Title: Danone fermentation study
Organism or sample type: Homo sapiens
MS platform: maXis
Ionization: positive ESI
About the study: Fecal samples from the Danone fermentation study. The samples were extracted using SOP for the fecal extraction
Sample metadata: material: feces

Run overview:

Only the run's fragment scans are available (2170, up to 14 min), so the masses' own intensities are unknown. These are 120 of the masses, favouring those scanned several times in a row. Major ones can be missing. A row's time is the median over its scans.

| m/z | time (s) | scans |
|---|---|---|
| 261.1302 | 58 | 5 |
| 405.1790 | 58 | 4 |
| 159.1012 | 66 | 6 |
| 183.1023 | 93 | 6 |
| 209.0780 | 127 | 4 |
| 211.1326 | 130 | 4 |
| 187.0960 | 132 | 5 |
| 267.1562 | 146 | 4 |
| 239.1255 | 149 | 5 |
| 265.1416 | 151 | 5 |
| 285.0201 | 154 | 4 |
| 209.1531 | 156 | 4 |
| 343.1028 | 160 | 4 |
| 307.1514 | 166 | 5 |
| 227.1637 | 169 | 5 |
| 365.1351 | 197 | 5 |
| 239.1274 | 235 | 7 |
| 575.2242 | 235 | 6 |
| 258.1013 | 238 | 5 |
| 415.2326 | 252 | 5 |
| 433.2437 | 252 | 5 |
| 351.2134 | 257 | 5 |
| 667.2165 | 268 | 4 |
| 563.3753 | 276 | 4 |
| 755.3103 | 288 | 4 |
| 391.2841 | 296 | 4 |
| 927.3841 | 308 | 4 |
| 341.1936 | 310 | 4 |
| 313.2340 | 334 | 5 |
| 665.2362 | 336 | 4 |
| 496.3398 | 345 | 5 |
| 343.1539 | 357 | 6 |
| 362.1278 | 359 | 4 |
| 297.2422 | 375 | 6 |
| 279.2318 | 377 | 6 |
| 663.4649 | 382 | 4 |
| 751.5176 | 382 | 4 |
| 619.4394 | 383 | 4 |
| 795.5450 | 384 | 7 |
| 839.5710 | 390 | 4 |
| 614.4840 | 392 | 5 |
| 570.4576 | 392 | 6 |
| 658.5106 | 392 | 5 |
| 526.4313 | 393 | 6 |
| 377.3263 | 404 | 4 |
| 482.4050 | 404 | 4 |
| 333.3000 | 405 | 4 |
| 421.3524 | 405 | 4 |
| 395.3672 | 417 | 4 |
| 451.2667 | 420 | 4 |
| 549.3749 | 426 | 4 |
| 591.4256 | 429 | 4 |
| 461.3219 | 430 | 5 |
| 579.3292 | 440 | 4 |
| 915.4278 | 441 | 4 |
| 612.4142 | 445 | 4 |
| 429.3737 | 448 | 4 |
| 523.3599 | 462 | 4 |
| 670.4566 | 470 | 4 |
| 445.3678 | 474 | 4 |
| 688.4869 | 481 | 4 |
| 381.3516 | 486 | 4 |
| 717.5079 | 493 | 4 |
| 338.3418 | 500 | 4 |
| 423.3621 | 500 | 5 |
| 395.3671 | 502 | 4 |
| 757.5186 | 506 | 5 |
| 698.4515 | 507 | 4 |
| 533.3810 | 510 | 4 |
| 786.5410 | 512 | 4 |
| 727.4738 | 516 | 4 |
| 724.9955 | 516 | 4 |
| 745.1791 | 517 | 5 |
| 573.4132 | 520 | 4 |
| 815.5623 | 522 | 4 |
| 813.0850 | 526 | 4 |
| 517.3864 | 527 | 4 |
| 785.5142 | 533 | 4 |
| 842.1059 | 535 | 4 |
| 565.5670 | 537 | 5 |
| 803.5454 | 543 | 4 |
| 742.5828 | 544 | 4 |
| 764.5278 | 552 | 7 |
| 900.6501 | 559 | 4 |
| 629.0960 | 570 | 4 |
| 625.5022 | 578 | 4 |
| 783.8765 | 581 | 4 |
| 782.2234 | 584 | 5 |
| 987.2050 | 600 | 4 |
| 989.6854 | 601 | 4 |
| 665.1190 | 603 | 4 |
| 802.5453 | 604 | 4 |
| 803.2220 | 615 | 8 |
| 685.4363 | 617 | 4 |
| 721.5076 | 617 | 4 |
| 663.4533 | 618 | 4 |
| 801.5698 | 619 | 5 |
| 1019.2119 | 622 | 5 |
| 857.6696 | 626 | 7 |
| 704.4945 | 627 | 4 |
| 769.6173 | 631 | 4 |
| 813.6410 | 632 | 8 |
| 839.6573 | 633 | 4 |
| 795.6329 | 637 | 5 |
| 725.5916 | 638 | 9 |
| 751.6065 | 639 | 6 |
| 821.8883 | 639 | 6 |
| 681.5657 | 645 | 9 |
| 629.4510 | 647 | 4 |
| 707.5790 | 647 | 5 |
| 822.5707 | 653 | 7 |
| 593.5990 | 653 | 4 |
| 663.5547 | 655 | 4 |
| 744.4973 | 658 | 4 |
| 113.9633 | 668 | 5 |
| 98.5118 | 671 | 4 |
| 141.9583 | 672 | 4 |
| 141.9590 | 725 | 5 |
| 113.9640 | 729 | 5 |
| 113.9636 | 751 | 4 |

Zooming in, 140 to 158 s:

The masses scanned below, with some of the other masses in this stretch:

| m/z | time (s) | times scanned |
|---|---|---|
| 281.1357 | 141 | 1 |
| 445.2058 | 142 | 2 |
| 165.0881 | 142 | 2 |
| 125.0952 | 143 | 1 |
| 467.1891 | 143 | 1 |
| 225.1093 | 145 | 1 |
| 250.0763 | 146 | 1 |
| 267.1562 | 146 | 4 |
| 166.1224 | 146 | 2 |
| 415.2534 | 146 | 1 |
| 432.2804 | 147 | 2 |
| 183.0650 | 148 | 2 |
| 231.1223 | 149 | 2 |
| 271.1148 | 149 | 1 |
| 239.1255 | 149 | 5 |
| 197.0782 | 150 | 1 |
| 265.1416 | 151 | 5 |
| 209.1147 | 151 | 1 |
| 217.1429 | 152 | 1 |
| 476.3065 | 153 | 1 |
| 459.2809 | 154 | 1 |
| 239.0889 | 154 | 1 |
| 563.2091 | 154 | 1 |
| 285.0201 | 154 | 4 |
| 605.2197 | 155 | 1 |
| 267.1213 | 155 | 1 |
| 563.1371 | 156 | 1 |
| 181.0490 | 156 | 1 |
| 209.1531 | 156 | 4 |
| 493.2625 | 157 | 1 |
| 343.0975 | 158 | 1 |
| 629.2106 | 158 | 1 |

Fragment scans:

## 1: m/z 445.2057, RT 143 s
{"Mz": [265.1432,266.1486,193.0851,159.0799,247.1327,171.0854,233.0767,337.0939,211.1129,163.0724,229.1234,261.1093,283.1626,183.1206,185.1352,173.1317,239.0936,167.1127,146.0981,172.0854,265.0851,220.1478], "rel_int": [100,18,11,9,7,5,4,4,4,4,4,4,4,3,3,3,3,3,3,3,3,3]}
Tentatively dihydrophaseic acid 4-O-glucoside, CC(C=CC1(O)C2(C)COC1(C)CC(OC1OC(CO)C(O)C(O)C1O)C2)=CC(=O)O or a related isomer (C21H32O10, [M+H]+). Estimated probability 0.57. Likely class: Prenol lipids.
Annotated peaks:
- 265.1432: C15H21O4+
- 247.1327: C15H19O3+
- 193.0851: C11H13O3+
- 159.0799: C11H11O+

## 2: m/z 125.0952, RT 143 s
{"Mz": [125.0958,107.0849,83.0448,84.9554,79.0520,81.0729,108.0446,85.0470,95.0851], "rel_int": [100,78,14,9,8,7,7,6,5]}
C8H13O+; most likely C8H12O as [M+H]+. No structure assigned. A better scan would help confirm this. Estimated probability 0.72.
Structure candidates for C8H12O [M+H]+, most likely first:
- 3-propan-2-ylidenecyclopentan-1-one, CC(C)=C1CCC(=O)C1, p=4%
- 3,5-Dimethyl-2-cyclohexen-1-one, CC1=CC(=O)CC(C)C1, p=4%
- 2,4-dimethylcyclohex-2-en-1-one, CC1=CC(C)CCC1=O, p=3%
- 1-(5-methylcyclopenten-1-yl)ethanone, CC(=O)C1=CCCC1C, p=3%
- 2,3-Dimethyl-2-cyclohexen-1-one, CC1=C(C)C(=O)CCC1, p=3%
- other, p=83%
Annotated peaks:
- 125.0958: precursor
- 107.0849: C8H11+ (H2O lost)
- 95.0851: C7H11+ (CH2O lost)

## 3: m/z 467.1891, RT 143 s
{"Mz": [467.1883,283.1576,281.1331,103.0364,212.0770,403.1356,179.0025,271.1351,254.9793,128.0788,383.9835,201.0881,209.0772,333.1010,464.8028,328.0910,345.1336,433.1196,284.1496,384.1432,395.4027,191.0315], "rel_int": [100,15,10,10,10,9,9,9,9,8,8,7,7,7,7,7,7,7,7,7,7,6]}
Comes out with scan 1, and together they fit one molecule, C21H32O10, as [M+H]+ there and [M+Na]+ here. So this ion is probably C21H32NaO10+.

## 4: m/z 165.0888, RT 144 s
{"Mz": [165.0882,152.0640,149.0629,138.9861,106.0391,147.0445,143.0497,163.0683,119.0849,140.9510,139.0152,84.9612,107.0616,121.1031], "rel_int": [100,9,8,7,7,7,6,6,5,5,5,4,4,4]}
Tentative composition C8H14NaO2+. A better scan would help confirm this.

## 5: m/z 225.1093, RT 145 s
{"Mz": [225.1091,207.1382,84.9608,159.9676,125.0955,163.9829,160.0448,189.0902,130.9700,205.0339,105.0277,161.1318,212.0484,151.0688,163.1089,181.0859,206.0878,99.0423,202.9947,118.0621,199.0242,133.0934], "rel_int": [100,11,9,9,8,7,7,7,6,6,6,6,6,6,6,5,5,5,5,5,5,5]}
Tentative composition C10H18NaO4+. A better scan would help confirm this.

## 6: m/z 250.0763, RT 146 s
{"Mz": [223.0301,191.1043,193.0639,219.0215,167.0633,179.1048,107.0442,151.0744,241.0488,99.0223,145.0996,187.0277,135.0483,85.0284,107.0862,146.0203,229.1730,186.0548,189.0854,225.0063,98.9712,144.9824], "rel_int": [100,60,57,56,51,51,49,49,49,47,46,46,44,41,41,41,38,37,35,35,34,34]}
Small ions: 107.0862 C8H11+, 85.0284 C4H5O2+. No formula scored well. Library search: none.

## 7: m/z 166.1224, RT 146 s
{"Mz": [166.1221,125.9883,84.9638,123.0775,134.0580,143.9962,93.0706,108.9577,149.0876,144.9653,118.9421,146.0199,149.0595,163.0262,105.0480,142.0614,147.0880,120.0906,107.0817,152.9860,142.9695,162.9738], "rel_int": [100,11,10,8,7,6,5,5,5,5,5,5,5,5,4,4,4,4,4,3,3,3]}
Tentative composition C10H16NO+.

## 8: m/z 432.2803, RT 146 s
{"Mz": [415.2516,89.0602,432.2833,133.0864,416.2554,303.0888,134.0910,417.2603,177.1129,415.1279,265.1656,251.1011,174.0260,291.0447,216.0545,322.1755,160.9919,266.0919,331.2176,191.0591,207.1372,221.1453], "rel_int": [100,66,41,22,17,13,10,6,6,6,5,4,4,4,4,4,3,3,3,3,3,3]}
[M+NH4]+ of C18H38O10; best candidate, uncertain: Nonaethylene glycol, OCCOCCOCCOCCOCCOCCOCCOCCOCCO. This ion alone may not settle the call. Estimated probability 0.56.
Annotated peaks:
- 432.2833: precursor
- 415.2516: C18H39O10+ (NH3 lost)
- 177.1129: C8H17O4+
- 133.0864: C6H13O3+
- 89.0602: C4H9O2+

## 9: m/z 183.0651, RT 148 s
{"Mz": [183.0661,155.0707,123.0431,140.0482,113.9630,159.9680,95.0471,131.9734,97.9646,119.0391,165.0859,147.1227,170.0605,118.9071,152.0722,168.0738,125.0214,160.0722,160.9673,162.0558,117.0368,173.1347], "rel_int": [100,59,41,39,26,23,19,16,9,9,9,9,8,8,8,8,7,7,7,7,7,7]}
Tentatively Syringaldehyde, COc1cc(C=O)cc(OC)c1O or a related isomer (C9H10O4, [M+H]+).

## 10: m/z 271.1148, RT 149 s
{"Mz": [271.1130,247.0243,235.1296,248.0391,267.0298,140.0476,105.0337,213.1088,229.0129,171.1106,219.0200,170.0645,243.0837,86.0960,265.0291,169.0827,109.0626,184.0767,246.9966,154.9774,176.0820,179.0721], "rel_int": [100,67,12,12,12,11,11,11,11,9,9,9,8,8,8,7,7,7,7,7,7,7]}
Losses from the precursor: C2H4 to 243.0837, C6H10O5 to 109.0626. Small ions: 86.0960 C5H12N+. No formula scored well. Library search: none.

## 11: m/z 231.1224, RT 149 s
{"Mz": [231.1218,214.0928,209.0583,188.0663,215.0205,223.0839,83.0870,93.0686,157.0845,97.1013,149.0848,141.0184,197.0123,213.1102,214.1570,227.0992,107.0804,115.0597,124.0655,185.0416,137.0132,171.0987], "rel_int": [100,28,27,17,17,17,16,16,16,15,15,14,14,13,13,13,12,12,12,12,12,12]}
Ion formula C11H19O5+; adduct and structure open. A better scan would help confirm this.

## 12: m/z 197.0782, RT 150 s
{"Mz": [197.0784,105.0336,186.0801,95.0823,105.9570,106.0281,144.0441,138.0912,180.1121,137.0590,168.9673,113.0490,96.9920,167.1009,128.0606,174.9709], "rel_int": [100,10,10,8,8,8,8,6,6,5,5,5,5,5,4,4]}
Tentative composition C8H14NaO4+. A better scan would help confirm this.

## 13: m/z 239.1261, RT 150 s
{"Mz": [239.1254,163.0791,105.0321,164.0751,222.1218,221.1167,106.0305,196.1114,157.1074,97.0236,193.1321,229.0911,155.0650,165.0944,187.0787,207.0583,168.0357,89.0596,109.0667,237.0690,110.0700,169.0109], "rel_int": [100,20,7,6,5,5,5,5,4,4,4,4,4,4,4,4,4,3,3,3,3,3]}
Small ions: 157.1074 C6H13N4O+, 89.0596 C4H9O2+. No formula scored well. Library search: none.

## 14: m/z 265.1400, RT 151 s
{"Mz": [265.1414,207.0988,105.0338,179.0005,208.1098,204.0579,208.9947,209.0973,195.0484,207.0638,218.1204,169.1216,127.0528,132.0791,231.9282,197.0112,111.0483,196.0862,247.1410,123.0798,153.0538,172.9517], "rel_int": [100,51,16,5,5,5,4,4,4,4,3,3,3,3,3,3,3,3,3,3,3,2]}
Tentative composition C13H22NaO4+. A better scan would help confirm this. Estimated probability 0.82.
Annotated peaks:
- 265.1414: precursor
- 207.0988: C10H16NaO3+ (C3H6O lost)
- 169.1216: C10H17O2+ (C3H5NaO2 lost)
- 153.0538: C8H9O3+
- 123.0798: C8H11O+
- 105.0338: C7H5O+

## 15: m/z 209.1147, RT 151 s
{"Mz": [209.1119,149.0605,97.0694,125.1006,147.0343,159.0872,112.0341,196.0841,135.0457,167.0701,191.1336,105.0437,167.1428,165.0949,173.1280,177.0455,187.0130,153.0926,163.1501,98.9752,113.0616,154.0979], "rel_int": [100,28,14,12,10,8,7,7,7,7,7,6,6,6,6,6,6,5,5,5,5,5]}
No formula scored well. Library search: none.

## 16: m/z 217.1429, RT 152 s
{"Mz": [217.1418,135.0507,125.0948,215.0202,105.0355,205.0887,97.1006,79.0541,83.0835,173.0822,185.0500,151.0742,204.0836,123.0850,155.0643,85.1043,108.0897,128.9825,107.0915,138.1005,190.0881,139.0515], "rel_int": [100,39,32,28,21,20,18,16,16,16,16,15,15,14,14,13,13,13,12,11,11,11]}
Tentative composition C11H21O4+. A better scan would help confirm this. Much of the strong signal is not assigned to this ion.

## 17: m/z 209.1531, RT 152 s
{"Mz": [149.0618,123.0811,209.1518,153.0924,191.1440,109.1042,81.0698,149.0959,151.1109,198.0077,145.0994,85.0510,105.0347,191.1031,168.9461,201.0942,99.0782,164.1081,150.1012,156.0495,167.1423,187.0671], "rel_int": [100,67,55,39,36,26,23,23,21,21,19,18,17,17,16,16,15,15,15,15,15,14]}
C13H21O2+; most likely C13H20O2 as [M+H]+. No structure assigned.

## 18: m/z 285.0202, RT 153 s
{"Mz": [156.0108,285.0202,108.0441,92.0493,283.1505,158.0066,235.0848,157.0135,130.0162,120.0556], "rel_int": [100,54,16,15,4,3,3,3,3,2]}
Level 2: Sulfachloropyridazine | C10H9ClN4O2S | [M+H]+ | Nc1ccc(S(=O)(=O)Nc2ccc(Cl)nn2)cc1 Alternative with the same formula: Sulfaclozine (Nc1ccc(S(=O)(=O)Nc2cncc(Cl)n2)cc1). (Benzenoids > Benzene and substituted derivatives).
Annotated peaks:
- 285.0202: precursor
- 156.0108: C6H6NO2S+
- 130.0162: C4H5ClN3+
- 108.0441: C6H6NO+
- 92.0493: C6H6N+

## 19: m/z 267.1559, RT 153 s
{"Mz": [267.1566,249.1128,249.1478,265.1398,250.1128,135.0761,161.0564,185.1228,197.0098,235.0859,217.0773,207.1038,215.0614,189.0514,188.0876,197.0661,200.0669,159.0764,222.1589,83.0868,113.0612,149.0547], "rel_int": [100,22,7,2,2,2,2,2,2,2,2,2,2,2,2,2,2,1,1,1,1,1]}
Tentative composition C13H24NaO4+. A better scan would help confirm this.

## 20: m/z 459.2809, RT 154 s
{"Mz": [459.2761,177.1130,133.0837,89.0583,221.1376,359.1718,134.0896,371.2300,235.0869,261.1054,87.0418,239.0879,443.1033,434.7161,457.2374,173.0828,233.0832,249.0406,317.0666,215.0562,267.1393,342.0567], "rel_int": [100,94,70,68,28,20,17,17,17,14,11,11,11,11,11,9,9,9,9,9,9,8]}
No formula scored well. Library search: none.

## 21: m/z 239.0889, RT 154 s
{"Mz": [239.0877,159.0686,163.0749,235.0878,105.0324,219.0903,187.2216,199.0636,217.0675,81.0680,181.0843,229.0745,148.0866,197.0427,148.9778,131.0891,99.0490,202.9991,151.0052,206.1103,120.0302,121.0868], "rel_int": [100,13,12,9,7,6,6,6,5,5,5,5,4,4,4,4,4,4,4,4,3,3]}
Tentative composition C10H16NaO5+. This ion alone may not settle the call.

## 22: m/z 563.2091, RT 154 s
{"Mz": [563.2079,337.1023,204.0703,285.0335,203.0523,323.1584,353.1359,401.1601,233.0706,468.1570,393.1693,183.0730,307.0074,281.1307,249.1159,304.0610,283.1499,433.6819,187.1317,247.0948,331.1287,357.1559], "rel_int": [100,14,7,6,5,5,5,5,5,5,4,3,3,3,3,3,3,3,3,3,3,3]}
Tentative composition C26H36NaO12+. A better scan would help confirm this. Estimated probability 0.79.
Annotated peaks:
- 563.2079: precursor
- 468.1570: C20H29NaO11+•
- 401.1601: C22H25O7+
- 393.1693: C24H25O5+
- 357.1559: C17H25O8+
- 353.1359: C19H22NaO5+
- 337.1023: C18H18NaO5+
- 283.1499: C13H24NaO5+
- 203.0523: C6H12NaO6+
- 187.1317: C10H19O3+

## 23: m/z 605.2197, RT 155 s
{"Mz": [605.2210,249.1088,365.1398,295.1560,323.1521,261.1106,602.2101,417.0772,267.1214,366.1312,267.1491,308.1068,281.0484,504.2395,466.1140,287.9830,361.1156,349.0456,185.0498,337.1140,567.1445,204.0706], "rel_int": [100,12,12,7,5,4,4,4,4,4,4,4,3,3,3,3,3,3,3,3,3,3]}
Ion formula C28H38NaO13+; adduct and structure open. A better scan would help confirm this.

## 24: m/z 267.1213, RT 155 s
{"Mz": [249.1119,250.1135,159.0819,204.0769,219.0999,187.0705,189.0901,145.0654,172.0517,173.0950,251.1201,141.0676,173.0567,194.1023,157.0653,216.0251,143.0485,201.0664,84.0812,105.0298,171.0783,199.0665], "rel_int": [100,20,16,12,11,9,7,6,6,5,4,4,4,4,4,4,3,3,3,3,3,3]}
C14H19O5+; most likely C14H18O5 as [M+H]+. No structure assigned. A better scan would help confirm this. Estimated probability 0.90.
Annotated peaks:
- 249.1119: C14H17O4+ (H2O lost)
- 204.0769: C12H12O3+•
- 189.0901: C12H13O2+ (C2H6O3 lost)
- 173.0950: C12H13O+ (C2H6O4 lost)
- 157.0653: C11H9O+
- 145.0654: C10H9O+

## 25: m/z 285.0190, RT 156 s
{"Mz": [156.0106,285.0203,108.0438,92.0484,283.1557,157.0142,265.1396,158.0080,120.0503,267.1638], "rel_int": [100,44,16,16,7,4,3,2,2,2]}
Likely Sulfachloropyridazine, Nc1ccc(S(=O)(=O)Nc2ccc(Cl)nn2)cc1 (C10H9ClN4O2S, [M+H]+). Estimated probability 0.89. Likely class: Benzene and substituted derivatives.
Structure candidates for C10H9ClN4O2S [M+H]+, most likely first:
- Sulfachloropyridazine, Nc1ccc(S(=O)(=O)Nc2ccc(Cl)nn2)cc1, p=89%
- Sulfaclozine, Nc1ccc(S(=O)(=O)Nc2cncc(Cl)n2)cc1, p=4%
- other, p=7%
Annotated peaks:
- 285.0203: precursor
- 156.0106: C6H6NO2S+ (*S(=O)(=O)c1ccc(N)cc1)
- 108.0438: C6H6NO+
- 92.0484: C6H6N+ (*c1ccc(N)cc1)

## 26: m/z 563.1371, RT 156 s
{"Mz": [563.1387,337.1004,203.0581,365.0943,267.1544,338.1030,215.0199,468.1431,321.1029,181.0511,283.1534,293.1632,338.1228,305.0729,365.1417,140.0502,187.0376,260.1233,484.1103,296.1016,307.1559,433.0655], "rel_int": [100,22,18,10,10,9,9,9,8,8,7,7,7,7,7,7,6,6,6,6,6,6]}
Tentative composition C24H28NaO14+. A better scan would help confirm this.

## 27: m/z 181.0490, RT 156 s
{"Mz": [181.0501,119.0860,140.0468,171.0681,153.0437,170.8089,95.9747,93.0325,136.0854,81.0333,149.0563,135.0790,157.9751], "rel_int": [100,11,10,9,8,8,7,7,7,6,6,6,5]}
Tentative composition C9H9O4+. A better scan would help confirm this.

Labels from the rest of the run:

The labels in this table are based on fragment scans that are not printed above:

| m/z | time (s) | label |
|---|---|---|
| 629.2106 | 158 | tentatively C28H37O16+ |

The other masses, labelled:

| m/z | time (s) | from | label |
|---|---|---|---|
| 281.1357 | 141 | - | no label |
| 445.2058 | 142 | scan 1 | tentatively dihydrophaseic acid 4-O-glucoside or an isomer, C21H32O10 [M+H]+ |
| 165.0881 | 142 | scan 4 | tentatively C8H14NaO2+ |
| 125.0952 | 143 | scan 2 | probably C8H12O [M+H]+ |
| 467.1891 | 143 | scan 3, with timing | probably [M+Na]+ of the molecule that gives 445.2058 (tentatively dihydrophaseic acid 4-O-glucoside or an isomer) |
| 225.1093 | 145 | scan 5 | tentatively C10H18NaO4+ |
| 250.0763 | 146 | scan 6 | no label |
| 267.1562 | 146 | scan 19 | tentatively C13H24NaO4+ |
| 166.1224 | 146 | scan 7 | tentatively C10H16NO+ |
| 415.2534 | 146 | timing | probably [M+H]+ of the molecule that gives 432.2804 (tentatively Nonaethylene glycol), usually a lab contaminant |
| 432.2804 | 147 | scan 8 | tentatively Nonaethylene glycol, C18H38O10 [M+NH4]+, usually a lab contaminant |
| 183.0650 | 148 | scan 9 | tentatively Syringaldehyde or an isomer, C9H10O4 [M+H]+ |
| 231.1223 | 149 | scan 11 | probably C11H19O5+ |
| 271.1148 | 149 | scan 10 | no label |
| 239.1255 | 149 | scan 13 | no label |
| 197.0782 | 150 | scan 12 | tentatively C8H14NaO4+ |
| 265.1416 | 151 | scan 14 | tentatively C13H22NaO4+ |
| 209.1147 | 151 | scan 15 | no label |
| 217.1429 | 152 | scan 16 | tentatively C11H21O4+ (the spectrum may be mixed) |
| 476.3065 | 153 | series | probably a PEG-type polymer or detergent, one of a series 44.026 Da apart in neutral mass |
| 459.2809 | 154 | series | probably a PEG-type polymer or detergent, one of a series 44.026 Da apart in neutral mass |
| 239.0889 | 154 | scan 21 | tentatively C10H16NaO5+ |
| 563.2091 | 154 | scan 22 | tentatively C26H36NaO12+ |
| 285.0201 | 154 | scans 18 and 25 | putatively Sulfachloropyridazine or an isomer, C10H9ClN4O2S [M+H]+, often an added standard |
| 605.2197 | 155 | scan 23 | probably C28H38NaO13+ |
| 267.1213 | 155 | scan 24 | probably C14H18O5 [M+H]+ |
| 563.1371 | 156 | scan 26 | tentatively C24H28NaO14+ |
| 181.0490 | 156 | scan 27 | tentatively C9H9O4+ |
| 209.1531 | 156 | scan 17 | probably C13H20O2 [M+H]+ |
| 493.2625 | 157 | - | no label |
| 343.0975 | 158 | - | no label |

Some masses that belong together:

- At 142 s, 2 masses probably come from one molecule, tentatively dihydrophaseic acid 4-O-glucoside or an isomer (C21H32O10): 445.2058 [M+H]+ and 467.1891 [M+Na]+.
- At 147 s, 2 masses probably come from one molecule, tentatively Nonaethylene glycol (C18H38O10), usually a lab contaminant: 432.2804 [M+NH4]+ and 415.2534 [M+H]+.